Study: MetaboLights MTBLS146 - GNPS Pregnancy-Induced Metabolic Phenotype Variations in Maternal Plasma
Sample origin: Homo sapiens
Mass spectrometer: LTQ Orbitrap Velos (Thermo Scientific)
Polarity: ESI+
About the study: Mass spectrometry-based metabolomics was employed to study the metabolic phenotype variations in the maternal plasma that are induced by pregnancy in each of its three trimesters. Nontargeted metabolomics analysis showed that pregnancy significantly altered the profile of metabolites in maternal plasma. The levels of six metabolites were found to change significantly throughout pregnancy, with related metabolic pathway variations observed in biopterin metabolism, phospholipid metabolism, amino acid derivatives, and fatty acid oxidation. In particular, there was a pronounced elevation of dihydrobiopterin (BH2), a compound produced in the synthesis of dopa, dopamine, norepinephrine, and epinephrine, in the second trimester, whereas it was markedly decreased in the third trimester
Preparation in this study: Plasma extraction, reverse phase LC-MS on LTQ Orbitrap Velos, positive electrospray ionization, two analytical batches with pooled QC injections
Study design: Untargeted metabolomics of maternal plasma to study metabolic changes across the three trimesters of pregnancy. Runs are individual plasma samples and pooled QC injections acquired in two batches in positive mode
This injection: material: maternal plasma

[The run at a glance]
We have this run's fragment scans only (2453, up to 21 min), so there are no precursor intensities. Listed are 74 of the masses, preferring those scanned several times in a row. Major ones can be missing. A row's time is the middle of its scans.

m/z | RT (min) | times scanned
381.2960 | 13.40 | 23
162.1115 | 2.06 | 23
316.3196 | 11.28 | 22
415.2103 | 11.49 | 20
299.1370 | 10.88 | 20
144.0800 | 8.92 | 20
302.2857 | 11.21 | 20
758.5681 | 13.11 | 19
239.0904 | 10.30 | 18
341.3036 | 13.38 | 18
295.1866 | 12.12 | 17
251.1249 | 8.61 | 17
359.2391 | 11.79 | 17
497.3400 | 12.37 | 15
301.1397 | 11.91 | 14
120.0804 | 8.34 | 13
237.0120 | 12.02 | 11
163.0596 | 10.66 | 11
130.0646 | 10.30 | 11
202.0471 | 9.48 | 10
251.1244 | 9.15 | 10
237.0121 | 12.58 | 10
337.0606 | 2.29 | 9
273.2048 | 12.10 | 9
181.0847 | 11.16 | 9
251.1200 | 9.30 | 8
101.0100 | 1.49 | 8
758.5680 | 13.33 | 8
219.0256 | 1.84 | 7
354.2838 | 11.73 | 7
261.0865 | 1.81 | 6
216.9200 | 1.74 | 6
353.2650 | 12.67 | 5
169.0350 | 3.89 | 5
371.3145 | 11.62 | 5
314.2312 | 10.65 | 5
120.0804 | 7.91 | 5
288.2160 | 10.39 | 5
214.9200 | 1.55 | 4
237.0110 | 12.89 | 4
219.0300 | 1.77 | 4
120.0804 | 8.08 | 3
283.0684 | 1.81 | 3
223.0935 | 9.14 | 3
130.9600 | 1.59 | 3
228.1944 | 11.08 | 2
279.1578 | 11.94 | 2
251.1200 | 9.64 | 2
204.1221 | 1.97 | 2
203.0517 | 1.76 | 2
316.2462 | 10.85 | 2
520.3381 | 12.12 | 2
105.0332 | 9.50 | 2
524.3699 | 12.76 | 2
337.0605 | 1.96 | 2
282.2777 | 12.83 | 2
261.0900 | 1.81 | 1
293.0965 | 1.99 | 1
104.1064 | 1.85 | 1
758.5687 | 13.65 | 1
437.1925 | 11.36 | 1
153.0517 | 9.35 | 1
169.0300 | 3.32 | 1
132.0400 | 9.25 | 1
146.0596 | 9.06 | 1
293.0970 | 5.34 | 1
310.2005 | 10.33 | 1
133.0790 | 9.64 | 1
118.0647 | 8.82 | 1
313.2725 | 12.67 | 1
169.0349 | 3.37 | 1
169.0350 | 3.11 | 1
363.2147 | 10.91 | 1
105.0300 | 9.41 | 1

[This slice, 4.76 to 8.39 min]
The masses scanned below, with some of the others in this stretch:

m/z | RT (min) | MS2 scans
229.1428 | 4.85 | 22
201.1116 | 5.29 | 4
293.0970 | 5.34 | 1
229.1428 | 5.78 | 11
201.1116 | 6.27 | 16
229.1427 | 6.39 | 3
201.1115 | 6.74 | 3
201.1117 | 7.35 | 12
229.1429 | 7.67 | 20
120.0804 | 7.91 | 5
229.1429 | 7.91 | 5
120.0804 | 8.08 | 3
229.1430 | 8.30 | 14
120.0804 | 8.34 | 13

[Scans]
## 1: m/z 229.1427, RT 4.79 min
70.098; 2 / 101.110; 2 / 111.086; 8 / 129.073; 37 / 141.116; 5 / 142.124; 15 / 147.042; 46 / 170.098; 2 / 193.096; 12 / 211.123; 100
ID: Best ion formula, uncertain: C12H21O4+. A better scan would help confirm this. Some main peaks are unassigned, so the spectrum may be mixed.

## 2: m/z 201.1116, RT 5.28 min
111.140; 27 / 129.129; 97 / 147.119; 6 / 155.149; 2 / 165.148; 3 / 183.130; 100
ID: Best ion formula, uncertain: C10H17O4+. A better scan would help confirm this. Some main peaks are unassigned, so the spectrum may be mixed.

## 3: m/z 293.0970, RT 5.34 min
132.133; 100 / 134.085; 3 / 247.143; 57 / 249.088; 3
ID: Best ion formula, uncertain: C10H17N2O8+. Another ion of the same compound would help confirm this. Some main peaks are unassigned, so the spectrum may be mixed.

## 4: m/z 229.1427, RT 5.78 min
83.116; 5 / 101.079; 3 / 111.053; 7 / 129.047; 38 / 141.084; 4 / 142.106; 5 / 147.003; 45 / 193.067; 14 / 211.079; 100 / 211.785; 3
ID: Best ion formula, uncertain: C12H21O4+. A better scan would help confirm this. Some main peaks are unassigned, so the spectrum may be mixed.

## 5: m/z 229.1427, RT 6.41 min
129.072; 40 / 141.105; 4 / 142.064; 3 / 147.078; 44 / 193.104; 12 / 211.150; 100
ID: Best ion formula, uncertain: C12H21O4+. A better scan would help confirm this. Some main peaks are unassigned, so the spectrum may be mixed.

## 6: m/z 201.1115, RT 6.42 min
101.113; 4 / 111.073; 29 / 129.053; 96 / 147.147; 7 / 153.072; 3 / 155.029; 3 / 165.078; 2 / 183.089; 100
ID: Best ion formula, uncertain: C10H17O4+. A better scan would help confirm this. Some main peaks are unassigned, so the spectrum may be mixed.

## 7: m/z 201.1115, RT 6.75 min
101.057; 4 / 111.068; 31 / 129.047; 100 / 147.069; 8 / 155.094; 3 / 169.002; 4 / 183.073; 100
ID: Best ion formula, uncertain: C10H17O4+. A better scan would help confirm this. Some main peaks are unassigned, so the spectrum may be mixed.

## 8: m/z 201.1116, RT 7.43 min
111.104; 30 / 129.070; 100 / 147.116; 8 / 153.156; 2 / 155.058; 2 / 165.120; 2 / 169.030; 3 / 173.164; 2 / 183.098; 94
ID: Best ion formula, uncertain: C10H17O4+. A better scan would help confirm this.

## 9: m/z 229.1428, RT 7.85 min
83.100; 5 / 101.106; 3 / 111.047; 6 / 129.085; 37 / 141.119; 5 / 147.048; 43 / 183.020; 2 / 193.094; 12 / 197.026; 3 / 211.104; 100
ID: Best ion formula, uncertain: C12H21O4+. A better scan would help confirm this. Some main peaks are unassigned, so the spectrum may be mixed.

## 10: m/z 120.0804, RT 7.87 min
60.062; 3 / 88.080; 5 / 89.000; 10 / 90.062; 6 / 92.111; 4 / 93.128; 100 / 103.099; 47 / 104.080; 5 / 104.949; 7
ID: Best ion formula, uncertain: C8H10N+. A better scan would help confirm this. Some main peaks are unassigned, so the spectrum may be mixed.

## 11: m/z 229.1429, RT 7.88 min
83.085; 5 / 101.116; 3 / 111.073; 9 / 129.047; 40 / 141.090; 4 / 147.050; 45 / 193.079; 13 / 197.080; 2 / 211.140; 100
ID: Composition C12H21O4+; not identified further. A better scan would help confirm this. Some main peaks are unassigned, so the spectrum may be mixed.

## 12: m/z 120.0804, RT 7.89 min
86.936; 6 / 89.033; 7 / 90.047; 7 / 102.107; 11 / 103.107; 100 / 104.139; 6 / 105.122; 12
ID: Best ion formula, uncertain: C8H10N+. A better scan would help confirm this. Some main peaks are unassigned, so the spectrum may be mixed.

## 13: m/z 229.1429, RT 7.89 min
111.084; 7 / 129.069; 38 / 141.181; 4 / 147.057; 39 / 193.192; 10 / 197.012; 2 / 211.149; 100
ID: Best ion formula, uncertain: C12H21O4+. A better scan would help confirm this. Some main peaks are unassigned, so the spectrum may be mixed.

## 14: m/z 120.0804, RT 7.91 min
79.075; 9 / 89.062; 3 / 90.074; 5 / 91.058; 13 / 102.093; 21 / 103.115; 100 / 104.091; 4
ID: Best ion formula, uncertain: C8H10N+. A better scan would help confirm this. Some main peaks are unassigned, so the spectrum may be mixed.

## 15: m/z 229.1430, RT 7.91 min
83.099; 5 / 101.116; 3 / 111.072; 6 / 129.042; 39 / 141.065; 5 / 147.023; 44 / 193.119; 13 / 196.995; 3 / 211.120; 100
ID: Best ion formula, uncertain: C12H21O4+. A better scan would help confirm this. Some main peaks are unassigned, so the spectrum may be mixed.

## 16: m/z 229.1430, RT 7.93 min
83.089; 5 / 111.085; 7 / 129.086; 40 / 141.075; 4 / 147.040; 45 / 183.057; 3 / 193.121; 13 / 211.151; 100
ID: Best ion formula, uncertain: C12H21O4+. A better scan would help confirm this. Some main peaks are unassigned, so the spectrum may be mixed.

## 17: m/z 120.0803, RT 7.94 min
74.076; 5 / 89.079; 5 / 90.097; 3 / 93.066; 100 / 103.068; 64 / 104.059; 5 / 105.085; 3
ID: Best ion formula, uncertain: C8H10N+. A better scan would help confirm this. Some main peaks are unassigned, so the spectrum may be mixed.

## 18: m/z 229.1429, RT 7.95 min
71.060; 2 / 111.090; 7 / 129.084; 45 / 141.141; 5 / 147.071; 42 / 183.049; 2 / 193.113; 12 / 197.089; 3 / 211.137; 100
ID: Best ion formula, uncertain: C12H21O4+. A better scan would help confirm this. Some main peaks are unassigned, so the spectrum may be mixed.

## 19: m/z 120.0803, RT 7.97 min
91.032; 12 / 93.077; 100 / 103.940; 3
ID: Composition C8H10N+; not identified further. A better scan would help confirm this. Some main peaks are unassigned, so the spectrum may be mixed.

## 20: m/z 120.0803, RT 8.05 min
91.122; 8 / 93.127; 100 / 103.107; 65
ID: Best ion formula, uncertain: C8H10N+. A better scan would help confirm this. Some main peaks are unassigned, so the spectrum may be mixed.

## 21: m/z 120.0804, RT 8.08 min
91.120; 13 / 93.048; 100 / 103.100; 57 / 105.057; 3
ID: Best ion formula, uncertain: C8H10N+. A better scan would help confirm this. Some main peaks are unassigned, so the spectrum may be mixed.

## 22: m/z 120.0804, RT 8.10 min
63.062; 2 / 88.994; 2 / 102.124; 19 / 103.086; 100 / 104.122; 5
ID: Best ion formula, uncertain: C8H10N+. A better scan would help confirm this. Some main peaks are unassigned, so the spectrum may be mixed.

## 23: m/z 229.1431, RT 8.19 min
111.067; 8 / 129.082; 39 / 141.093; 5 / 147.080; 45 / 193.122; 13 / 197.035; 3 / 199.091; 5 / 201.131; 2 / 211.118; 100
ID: Best ion formula, uncertain: C12H21O4+. A better scan would help confirm this. Some main peaks are unassigned, so the spectrum may be mixed.

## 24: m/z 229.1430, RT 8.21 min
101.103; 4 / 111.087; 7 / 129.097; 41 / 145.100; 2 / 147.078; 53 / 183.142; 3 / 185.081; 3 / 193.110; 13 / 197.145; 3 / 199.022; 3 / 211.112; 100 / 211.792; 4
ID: Best ion formula, uncertain: C12H21O4+. A better scan would help confirm this. Some main peaks are unassigned, so the spectrum may be mixed.

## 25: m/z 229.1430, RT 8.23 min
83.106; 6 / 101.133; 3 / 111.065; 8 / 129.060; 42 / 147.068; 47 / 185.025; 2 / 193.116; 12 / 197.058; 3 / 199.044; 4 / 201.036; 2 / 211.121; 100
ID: Best ion formula, uncertain: C12H21O4+. A better scan would help confirm this. Some main peaks are unassigned, so the spectrum may be mixed.

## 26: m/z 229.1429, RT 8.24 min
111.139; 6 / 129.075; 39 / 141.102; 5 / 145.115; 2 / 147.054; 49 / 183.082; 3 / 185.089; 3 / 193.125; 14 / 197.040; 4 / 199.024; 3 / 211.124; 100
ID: Composition C12H21O4+; not identified further. A better scan would help confirm this. Some main peaks are unassigned, so the spectrum may be mixed.

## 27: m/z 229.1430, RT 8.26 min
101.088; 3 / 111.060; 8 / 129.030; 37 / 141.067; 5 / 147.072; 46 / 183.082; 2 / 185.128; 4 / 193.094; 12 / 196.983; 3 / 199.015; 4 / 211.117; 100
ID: Best ion formula, uncertain: C12H21O4+. A better scan would help confirm this. Some main peaks are unassigned, so the spectrum may be mixed.

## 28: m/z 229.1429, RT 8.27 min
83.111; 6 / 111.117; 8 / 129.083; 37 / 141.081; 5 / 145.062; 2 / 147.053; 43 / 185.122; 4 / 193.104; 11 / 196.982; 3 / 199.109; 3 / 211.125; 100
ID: Best ion formula, uncertain: C12H21O4+. A better scan would help confirm this. Some main peaks are unassigned, so the spectrum may be mixed.

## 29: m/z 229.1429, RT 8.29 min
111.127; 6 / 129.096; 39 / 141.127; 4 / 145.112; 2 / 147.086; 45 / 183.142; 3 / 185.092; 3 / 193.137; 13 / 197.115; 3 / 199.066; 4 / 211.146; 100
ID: Best ion formula, uncertain: C12H21O4+. A better scan would help confirm this. Some main peaks are unassigned, so the spectrum may be mixed.

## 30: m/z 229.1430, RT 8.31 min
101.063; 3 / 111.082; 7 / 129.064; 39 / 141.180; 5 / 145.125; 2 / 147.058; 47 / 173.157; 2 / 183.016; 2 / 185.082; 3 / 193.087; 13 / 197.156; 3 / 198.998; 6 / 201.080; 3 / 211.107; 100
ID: Composition C12H21O4+; not identified further. A better scan would help confirm this. Some main peaks are unassigned, so the spectrum may be mixed.

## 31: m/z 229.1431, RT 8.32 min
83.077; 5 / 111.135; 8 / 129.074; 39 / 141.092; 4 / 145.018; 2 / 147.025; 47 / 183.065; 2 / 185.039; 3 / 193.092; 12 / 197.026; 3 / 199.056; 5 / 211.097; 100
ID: Composition C12H21O4+; not identified further. A better scan would help confirm this. Some main peaks are unassigned, so the spectrum may be mixed.

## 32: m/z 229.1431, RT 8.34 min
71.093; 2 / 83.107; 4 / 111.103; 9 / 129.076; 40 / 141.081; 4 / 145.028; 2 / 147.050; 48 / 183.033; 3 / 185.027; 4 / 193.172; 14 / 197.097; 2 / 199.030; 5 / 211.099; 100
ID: Best ion formula, uncertain: C12H21O4+. A better scan would help confirm this. Some main peaks are unassigned, so the spectrum may be mixed.

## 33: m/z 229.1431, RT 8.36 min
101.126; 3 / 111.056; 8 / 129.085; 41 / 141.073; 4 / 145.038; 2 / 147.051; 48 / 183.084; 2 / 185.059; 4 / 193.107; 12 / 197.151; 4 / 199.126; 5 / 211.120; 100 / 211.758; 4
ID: Best ion formula, uncertain: C12H21O4+. A better scan would help confirm this. Some main peaks are unassigned, so the spectrum may be mixed.

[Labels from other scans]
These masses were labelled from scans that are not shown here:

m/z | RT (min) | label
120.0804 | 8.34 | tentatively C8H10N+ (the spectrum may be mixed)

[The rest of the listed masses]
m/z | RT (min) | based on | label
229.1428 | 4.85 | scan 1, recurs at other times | tentatively C12H21O4+ (the spectrum may be mixed) (perhaps background, or a peak's tail)
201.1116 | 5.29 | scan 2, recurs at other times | tentatively C10H17O4+ (the spectrum may be mixed) (perhaps background, or a peak's tail)
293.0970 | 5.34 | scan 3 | tentatively C10H17N2O8+ (the spectrum may be mixed)
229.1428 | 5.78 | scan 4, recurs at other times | tentatively C12H21O4+ (the spectrum may be mixed) (perhaps background, or a peak's tail)
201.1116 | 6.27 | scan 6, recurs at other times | tentatively C10H17O4+ (the spectrum may be mixed) (perhaps background, or a peak's tail)
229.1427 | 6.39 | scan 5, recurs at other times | tentatively C12H21O4+ (the spectrum may be mixed) (perhaps background, or a peak's tail)
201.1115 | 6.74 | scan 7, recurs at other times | tentatively C10H17O4+ (the spectrum may be mixed) (perhaps background, or a peak's tail)
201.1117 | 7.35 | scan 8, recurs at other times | tentatively C10H17O4+ (perhaps background, or a peak's tail)
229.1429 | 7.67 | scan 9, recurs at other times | tentatively C12H21O4+ (the spectrum may be mixed) (perhaps background, or a peak's tail)
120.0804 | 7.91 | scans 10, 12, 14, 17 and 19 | tentatively C8H10N+ (the spectrum may be mixed)
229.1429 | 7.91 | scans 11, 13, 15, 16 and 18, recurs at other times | probably C12H21O4+ (the spectrum may be mixed) (perhaps background, or a peak's tail)
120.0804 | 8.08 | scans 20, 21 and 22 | tentatively C8H10N+ (the spectrum may be mixed)
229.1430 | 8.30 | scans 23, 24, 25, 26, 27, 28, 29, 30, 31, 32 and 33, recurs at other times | tentatively C12H21O4+ (the spectrum may be mixed) (perhaps background, or a peak's tail)